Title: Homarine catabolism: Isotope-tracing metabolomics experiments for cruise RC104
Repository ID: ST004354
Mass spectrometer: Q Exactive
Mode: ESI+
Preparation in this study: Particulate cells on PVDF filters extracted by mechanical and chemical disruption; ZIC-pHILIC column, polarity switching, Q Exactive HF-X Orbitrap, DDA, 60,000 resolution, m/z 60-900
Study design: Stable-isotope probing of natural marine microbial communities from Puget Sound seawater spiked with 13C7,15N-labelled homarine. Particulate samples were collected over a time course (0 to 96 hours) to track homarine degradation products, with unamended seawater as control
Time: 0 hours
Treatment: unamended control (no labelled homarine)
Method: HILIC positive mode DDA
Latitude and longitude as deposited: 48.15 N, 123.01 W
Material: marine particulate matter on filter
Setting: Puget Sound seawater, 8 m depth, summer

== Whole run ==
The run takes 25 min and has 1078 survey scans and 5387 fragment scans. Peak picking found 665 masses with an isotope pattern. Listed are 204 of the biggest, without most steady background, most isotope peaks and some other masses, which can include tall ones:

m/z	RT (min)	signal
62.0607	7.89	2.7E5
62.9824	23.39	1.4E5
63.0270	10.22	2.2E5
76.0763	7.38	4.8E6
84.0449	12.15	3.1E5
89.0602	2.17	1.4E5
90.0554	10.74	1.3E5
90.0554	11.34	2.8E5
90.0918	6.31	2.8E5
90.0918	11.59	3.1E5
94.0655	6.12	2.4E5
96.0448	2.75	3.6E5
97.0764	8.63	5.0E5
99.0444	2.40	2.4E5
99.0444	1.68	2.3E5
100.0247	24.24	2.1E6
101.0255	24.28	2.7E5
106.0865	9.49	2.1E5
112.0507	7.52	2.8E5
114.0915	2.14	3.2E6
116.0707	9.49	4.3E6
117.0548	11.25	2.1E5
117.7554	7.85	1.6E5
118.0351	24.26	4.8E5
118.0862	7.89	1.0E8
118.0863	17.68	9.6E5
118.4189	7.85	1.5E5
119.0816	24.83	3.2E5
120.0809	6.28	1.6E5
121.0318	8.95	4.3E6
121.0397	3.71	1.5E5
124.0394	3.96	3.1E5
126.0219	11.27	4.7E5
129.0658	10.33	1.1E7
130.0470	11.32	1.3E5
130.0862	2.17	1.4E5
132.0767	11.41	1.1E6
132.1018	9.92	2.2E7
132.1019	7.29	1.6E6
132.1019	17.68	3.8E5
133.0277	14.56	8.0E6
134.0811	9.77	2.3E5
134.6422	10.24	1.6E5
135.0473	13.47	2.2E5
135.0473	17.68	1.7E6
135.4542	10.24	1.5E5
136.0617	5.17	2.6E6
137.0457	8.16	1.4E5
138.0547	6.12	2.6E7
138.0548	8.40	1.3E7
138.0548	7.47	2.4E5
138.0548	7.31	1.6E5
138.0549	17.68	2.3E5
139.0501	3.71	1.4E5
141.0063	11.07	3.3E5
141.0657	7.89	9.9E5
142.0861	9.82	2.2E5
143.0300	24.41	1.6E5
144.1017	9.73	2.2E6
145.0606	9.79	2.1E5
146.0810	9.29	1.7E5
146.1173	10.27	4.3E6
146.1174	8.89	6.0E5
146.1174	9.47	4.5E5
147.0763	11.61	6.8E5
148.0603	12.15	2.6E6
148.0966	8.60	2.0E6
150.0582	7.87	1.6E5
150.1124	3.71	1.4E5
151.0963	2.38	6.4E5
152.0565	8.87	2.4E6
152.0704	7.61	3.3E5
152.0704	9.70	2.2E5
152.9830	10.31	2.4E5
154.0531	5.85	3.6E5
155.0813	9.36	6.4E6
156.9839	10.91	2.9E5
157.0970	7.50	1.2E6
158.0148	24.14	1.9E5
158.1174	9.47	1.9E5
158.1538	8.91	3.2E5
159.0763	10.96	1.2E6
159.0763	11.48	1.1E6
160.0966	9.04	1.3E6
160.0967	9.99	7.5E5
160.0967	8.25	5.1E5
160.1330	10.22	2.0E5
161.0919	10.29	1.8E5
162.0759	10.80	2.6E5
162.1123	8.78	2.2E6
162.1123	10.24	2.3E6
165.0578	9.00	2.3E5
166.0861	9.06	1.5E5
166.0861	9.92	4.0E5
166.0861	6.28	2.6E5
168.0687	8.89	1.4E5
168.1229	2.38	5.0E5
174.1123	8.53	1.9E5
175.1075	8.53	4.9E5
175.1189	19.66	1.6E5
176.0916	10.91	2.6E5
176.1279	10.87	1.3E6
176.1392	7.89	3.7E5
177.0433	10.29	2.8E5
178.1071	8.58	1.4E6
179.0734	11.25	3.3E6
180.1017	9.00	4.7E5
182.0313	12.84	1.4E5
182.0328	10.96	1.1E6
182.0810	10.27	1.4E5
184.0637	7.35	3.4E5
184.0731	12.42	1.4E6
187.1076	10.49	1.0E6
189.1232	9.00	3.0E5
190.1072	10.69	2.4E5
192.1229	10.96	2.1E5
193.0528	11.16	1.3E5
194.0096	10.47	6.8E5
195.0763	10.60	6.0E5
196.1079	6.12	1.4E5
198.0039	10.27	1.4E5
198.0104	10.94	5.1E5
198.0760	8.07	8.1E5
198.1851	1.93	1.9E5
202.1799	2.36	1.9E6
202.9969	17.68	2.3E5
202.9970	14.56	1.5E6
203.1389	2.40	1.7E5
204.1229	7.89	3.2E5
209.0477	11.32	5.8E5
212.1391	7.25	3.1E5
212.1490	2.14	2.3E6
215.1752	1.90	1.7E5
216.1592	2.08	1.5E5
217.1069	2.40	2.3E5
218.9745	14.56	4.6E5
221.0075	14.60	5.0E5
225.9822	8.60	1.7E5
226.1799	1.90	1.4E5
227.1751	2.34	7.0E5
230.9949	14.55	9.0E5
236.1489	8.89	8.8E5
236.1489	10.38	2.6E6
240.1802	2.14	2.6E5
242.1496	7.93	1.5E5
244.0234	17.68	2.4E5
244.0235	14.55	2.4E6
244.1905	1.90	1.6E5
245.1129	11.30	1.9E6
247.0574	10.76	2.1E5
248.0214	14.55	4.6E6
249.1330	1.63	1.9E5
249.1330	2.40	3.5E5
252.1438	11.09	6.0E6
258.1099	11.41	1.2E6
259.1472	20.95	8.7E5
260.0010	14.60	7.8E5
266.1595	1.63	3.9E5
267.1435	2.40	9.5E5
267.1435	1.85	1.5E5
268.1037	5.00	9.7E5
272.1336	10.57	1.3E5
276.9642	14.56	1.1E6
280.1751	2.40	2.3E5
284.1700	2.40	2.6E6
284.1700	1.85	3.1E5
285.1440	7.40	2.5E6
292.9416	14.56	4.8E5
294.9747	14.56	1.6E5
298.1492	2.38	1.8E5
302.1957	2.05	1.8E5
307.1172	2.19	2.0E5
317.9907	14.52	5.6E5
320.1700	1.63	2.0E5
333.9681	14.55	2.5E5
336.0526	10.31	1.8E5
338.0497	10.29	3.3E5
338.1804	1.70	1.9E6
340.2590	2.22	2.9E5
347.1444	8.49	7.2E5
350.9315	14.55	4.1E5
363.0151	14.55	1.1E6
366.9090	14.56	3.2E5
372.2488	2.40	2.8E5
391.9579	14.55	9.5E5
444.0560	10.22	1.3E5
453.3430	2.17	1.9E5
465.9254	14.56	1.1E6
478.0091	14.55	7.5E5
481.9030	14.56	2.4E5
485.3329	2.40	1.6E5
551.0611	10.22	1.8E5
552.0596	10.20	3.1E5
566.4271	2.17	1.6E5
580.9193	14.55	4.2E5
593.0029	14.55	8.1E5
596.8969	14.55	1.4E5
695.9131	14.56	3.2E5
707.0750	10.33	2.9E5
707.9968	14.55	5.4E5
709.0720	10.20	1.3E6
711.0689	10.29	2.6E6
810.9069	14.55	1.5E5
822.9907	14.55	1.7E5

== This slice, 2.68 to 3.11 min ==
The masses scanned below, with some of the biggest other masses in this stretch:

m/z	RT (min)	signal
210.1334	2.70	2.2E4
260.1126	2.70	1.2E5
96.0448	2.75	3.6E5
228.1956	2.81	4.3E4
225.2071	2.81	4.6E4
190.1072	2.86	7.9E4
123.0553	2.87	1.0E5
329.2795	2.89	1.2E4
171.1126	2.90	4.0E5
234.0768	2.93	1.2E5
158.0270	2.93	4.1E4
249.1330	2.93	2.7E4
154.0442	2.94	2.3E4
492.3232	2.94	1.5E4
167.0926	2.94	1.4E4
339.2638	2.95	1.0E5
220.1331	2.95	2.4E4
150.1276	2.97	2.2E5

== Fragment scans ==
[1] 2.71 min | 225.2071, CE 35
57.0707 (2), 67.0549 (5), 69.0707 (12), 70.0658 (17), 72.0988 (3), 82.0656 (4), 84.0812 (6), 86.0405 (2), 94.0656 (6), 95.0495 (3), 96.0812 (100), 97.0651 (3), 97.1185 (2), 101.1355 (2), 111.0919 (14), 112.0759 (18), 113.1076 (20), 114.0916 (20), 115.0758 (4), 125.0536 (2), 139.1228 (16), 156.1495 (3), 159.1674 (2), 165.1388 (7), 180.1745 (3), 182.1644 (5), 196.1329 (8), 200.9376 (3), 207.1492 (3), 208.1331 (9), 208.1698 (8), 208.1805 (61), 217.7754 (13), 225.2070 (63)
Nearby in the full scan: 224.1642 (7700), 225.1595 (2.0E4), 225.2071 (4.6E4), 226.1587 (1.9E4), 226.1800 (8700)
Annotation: Composition C12H25N4+; not identified further.
Peak formulas, by exact mass: 67.0549 C5H7+; 69.0707 C5H9+; 70.0658 C4H8N+; 84.0812 C5H10N+; 94.0656 C6H8N+; 96.0812 C6H10N+; 111.0919 C6H11N2+; 113.1076 C6H13N2+; 139.1228 C8H15N2+ (loss of C4H10N2); 165.1388 C10H17N2+ (loss of C2H8N2); 208.1805 C12H22N3+ (loss of NH3); 225.2070 C12H25N4+ (precursor)

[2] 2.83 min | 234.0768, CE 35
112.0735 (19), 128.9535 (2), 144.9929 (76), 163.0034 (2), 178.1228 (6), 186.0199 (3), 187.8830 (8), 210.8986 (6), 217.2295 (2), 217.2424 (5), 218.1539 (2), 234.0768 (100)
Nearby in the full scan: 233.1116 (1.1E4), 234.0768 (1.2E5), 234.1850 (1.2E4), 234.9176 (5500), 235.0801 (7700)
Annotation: [M+Na]+ of C7H17NO4S; best candidate, uncertain: C[N+](C)(CCO)CCCS(=O)(=O)[O-].
Peak formulas, by exact mass: 112.0735 C4H11NNaO+; 144.9929 C3H6NaO3S+ (loss of C4H11NO); 234.0768 C7H17NNaO4S+ (precursor)
Ranked candidates for C7H17NO4S [M+Na]+: C[N+](C)(CCO)CCCS(=O)(=O)[O-] 0.54; other 0.46

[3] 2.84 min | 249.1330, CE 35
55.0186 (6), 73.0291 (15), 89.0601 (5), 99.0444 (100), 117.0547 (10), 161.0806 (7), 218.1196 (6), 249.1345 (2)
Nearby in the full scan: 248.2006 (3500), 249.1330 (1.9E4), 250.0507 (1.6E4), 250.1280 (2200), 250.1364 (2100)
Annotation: Composition C11H21O6+; not identified further.
Peak formulas, by exact mass: 55.0186 C3H3O+; 73.0291 C3H5O2+; 89.0601 C4H9O2+; 99.0444 C5H7O2+; 117.0547 C5H9O3+; 161.0806 C7H13O4+ (loss of C4H8O2); 249.1345 C11H21O6+ (precursor)

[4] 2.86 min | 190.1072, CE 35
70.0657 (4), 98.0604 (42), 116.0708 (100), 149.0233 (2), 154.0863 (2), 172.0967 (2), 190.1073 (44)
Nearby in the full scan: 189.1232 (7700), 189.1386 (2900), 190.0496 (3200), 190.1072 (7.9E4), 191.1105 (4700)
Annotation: Composition C8H16NO4+; not identified further. Likely class: Carboxylic acids and derivatives.
Peak formulas, by exact mass: 98.0604 C5H8NO+ (loss of C3H8O3); 116.0708 C5H10NO2+ (loss of C3H6O2); 190.1073 C8H16NO4+ (precursor)

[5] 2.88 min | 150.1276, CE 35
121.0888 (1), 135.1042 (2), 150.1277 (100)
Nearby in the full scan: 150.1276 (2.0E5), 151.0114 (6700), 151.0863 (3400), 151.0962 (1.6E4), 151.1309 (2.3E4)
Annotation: Composition C10H16N+; not identified further.
Peak formulas, by exact mass: 121.0888 C8H11N+•; 135.1042 C9H13N+•; 150.1277 C10H16N+ (precursor)

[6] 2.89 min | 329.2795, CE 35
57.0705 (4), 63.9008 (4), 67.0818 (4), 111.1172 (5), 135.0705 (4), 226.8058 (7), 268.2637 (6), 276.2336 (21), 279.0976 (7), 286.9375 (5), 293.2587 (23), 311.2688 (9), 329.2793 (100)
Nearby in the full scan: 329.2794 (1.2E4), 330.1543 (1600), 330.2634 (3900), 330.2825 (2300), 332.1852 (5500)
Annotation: Composition C18H37N2O3+; not identified further.
Peak formulas, by exact mass: 57.0705 C4H9+; 111.1172 C8H15+; 268.2637 C17H34NO+ (loss of CH3NO2); 276.2336 C18H30NO+ (loss of 2 H2O + NH3); 293.2587 C18H33N2O+ (loss of 2 H2O); 329.2793 C18H37N2O3+ (precursor)

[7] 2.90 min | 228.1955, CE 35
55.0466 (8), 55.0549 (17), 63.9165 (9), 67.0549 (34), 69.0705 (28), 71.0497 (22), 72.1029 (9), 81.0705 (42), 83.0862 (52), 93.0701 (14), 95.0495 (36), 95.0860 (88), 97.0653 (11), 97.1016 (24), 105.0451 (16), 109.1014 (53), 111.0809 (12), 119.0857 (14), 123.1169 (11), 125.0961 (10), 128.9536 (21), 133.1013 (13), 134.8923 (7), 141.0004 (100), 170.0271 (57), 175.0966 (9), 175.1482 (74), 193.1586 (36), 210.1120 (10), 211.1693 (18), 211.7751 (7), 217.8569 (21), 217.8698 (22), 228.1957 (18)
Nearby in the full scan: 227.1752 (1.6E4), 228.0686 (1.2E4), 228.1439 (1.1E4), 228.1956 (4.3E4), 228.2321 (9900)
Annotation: Composition C13H26NO2+; not identified further.
Peak formulas, by exact mass: 55.0549 C4H7+; 67.0549 C5H7+; 69.0705 C5H9+; 71.0497 C4H7O+; 81.0705 C6H9+; 83.0862 C6H11+; 93.0701 C7H9+; 95.0495 C6H7O+; 95.0860 C7H11+; 97.0653 C6H9O+; 97.1016 C7H13+; 109.1014 C8H13+; 111.0809 C7H11O+; 119.0857 C9H11+; 123.1169 C9H15+; 125.0961 C8H13O+; 133.1013 C10H13+; 175.1482 C13H19+ (loss of 2 H2O + NH3); 193.1586 C13H21O+ (loss of H2O + NH3); 211.1693 C13H23O2+ (loss of NH3); 228.1957 C13H26NO2+ (precursor)

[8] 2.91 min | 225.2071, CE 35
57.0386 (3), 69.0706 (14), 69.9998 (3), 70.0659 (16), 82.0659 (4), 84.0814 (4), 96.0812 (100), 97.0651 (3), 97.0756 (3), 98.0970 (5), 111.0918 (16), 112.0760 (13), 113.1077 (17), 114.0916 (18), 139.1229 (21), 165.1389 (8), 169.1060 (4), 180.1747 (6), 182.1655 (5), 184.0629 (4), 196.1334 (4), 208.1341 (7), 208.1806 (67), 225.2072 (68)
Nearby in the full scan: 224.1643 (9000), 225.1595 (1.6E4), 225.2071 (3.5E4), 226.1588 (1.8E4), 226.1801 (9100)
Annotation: Likely formula C12H24N4 ([M+H]+, ion C12H25N4+).
Peak formulas, by exact mass: 69.0706 C5H9+; 70.0659 C4H8N+; 82.0659 C5H8N+; 84.0814 C5H10N+; 96.0812 C6H10N+; 98.0970 C6H12N+; 111.0918 C6H11N2+; 113.1077 C6H13N2+; 139.1229 C8H15N2+ (loss of C4H10N2); 165.1389 C10H17N2+ (loss of C2H8N2); 182.1655 C10H20N3+ (loss of C2H5N); 208.1806 C12H22N3+ (loss of NH3); 225.2072 C12H25N4+ (precursor)
Ranked candidates for C12H24N4 [M+H]+: CC1CC2NC(C)NC3NC(C)CC(N1)C23 0.14; 5,12-dimethyl-1,4,8,11-tetrazacyclotetradeca-4,11-diene, CC1=NCCNCCC(C)=NCCNCC1 0.10; CC1CC2NC(C)CC3NC(C)CC(N1)N32 0.04; other 0.72

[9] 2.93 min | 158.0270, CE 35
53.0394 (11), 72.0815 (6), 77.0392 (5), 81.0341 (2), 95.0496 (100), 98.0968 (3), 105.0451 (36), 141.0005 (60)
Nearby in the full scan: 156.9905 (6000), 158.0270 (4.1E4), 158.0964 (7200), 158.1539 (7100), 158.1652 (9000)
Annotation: Benzenesulfonamide, C6H7NO2S, [M+H]+, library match (level 2). SMILES N=S(=O)(O)c1ccccc1.
Peak formulas, by exact mass: 53.0394 C4H5+; 77.0392 C6H5+ phenyl; 81.0341 C5H5O+ (loss of CH3NOS); 95.0496 C6H7O+ (loss of HNOS); 141.0005 C6H5O2S+ (loss of NH3)

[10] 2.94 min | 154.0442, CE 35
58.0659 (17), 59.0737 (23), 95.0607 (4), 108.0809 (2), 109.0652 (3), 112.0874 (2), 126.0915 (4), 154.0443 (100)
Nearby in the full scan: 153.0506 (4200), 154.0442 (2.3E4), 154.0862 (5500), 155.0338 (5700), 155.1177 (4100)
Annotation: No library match. No formula scored well. Small ions: 109.0652 C7H9O+, 95.0607 C5H7N2+.

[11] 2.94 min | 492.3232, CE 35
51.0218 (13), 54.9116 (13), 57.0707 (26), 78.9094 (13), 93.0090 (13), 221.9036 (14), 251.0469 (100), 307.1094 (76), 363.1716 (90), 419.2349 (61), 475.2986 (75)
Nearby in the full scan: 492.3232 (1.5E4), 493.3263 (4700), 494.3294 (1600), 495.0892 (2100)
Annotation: Likely formula C28H43O4P ([M+NH4]+, ion C28H47NO4P+).
Peak formulas, by exact mass: 57.0707 C4H9+; 251.0469 C12H12O4P+; 307.1094 C16H20O4P+; 419.2349 C24H36O4P+ (loss of C4H11N); 475.2986 C28H44O4P+ (loss of NH3)
Ranked candidates for C28H43O4P [M+NH4]+: bis(2,4-ditert-butylphenyl) hydrogen phosphate, CC(C)(C)c1ccc(OP(=O)(O)Oc2ccc(C(C)(C)C)cc2C(C)(C)C)c(C(C)(C)C)c1 0.53; bis(2,6-ditert-butylphenyl) hydrogen phosphate, CC(C)(C)c1cccc(C(C)(C)C)c1OP(=O)(O)Oc1c(C(C)(C)C)cccc1C(C)(C)C 0.04; bis(3,5-ditert-butylphenyl) hydrogen phosphate, CC(C)(C)c1cc(OP(=O)(O)Oc2cc(C(C)(C)C)cc(C(C)(C)C)c2)cc(C(C)(C)C)c1 0.03; other 0.40

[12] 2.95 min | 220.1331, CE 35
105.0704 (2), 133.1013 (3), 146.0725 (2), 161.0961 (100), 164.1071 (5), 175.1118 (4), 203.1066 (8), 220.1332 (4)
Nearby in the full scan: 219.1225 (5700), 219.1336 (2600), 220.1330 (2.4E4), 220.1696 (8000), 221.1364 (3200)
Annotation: Composition C13H18NO2+; not identified further.
Peak formulas, by exact mass: 161.0961 C11H13O+ (loss of C2H5NO); 164.1071 C10H14NO+ (loss of C3H4O); 175.1118 C12H15O+ (loss of CH3NO); 203.1066 C13H15O2+ (loss of NH3); 220.1332 C13H18NO2+ (precursor)

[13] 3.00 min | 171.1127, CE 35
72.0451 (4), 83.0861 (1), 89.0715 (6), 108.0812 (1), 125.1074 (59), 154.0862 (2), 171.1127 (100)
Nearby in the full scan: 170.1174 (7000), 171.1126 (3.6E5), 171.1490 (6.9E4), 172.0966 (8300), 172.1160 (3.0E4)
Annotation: Likely formula C8H14N2O2 ([M+H]+, ion C8H15N2O2+).
Peak formulas, by exact mass: 72.0451 C3H6NO+ (loss of C5H9NO); 89.0715 C3H9N2O+ (loss of C5H6O); 125.1074 C7H13N2+ (loss of CH2O2); 171.1127 C8H15N2O2+ (precursor)

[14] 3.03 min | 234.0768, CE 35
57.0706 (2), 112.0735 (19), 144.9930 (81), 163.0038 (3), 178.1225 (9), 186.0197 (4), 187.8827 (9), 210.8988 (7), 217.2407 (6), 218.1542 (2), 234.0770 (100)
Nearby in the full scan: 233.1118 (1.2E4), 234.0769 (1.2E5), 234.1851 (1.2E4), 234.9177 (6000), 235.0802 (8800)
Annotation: [M+Na]+ of C7H17NO4S; best candidate, uncertain: C[N+](C)(CCO)CCCS(=O)(=O)[O-].
Peak formulas, by exact mass: 112.0735 C4H11NNaO+; 144.9930 C3H6NaO3S+ (loss of C4H11NO); 234.0770 C7H17NNaO4S+ (precursor)
Ranked candidates for C7H17NO4S [M+Na]+: C[N+](C)(CCO)CCCS(=O)(=O)[O-] 0.54; other 0.46

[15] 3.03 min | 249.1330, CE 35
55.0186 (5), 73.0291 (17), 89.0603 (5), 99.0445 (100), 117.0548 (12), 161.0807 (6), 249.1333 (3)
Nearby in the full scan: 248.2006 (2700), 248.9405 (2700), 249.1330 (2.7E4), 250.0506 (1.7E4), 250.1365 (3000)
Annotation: Composition C11H21O6+; not identified further.
Peak formulas, by exact mass: 55.0186 C3H3O+; 73.0291 C3H5O2+; 89.0603 C4H9O2+; 99.0445 C5H7O2+; 117.0548 C5H9O3+; 161.0807 C7H13O4+ (loss of C4H8O2); 249.1333 C11H21O6+ (precursor)

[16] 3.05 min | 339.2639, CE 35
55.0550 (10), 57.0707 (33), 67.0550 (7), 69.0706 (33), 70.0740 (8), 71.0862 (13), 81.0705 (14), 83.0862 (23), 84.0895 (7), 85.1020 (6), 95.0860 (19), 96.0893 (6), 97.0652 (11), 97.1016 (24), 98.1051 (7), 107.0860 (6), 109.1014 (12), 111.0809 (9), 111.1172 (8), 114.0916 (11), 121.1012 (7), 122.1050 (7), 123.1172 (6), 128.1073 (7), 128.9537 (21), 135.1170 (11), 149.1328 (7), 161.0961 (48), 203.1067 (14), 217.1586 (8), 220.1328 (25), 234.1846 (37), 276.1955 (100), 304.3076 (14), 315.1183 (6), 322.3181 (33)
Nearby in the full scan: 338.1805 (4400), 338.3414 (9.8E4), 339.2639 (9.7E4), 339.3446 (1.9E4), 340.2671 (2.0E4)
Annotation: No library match. No formula scored well. Small ions: 161.0961 C11H13O+, 149.1328 C11H17+, 135.1170 C10H15+, 128.1073 C7H14NO+, 123.1172 C9H15+, 121.1012 C9H13+, 114.0916 C6H12NO+, 111.1172 C8H15+, 111.0809 C7H11O+, 109.1014 C8H13+, 107.0860 C8H11+, 97.1016 C7H13+, 97.0652 C6H9O+, 95.0860 C7H11+, 83.0862 C6H11+, 81.0705 C6H9+, 71.0862 C5H11+.

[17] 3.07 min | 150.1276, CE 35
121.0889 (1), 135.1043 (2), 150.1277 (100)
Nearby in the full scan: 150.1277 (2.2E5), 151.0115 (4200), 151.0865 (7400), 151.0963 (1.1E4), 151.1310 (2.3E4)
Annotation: Composition C10H16N+; not identified further.
Peak formulas, by exact mass: 121.0889 C8H11N+•; 135.1043 C9H13N+•; 150.1277 C10H16N+ (precursor)

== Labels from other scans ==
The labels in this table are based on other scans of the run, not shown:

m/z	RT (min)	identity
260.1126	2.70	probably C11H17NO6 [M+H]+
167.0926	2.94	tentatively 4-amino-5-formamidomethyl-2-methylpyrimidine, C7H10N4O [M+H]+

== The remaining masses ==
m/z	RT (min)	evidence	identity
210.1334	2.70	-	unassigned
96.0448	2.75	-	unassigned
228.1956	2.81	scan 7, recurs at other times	C13H26NO2+ (perhaps background, or a peak's tail)
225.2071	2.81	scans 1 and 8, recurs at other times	probably C12H24N4 [M+H]+ (perhaps background, or a peak's tail)
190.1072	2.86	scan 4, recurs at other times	C8H16NO4+ (perhaps background, or a peak's tail)
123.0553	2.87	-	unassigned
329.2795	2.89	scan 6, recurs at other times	C18H37N2O3+ (perhaps background, or a peak's tail)
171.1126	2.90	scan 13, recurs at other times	probably C8H14N2O2 [M+H]+ (perhaps background, or a peak's tail)
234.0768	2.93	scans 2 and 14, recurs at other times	tentatively C[N+](C)(CCO)CCCS(=O)(=O)[O-], C7H17NO4S [M+Na]+, usually a lab contaminant (perhaps background, or a peak's tail)
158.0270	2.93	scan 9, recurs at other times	putatively Benzenesulfonamide, C6H7NO2S [M+H]+ (perhaps background, or a peak's tail)
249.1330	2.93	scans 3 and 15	C11H21O6+
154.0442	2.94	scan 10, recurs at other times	unassigned (perhaps background, or a peak's tail)
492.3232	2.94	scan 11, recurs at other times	probably C28H43O4P [M+NH4]+ (perhaps background, or a peak's tail)
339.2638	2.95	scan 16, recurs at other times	unassigned (perhaps background, or a peak's tail)
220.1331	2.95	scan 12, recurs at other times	C13H18NO2+ (perhaps background, or a peak's tail)
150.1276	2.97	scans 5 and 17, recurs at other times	C10H16N+ (perhaps background, or a peak's tail)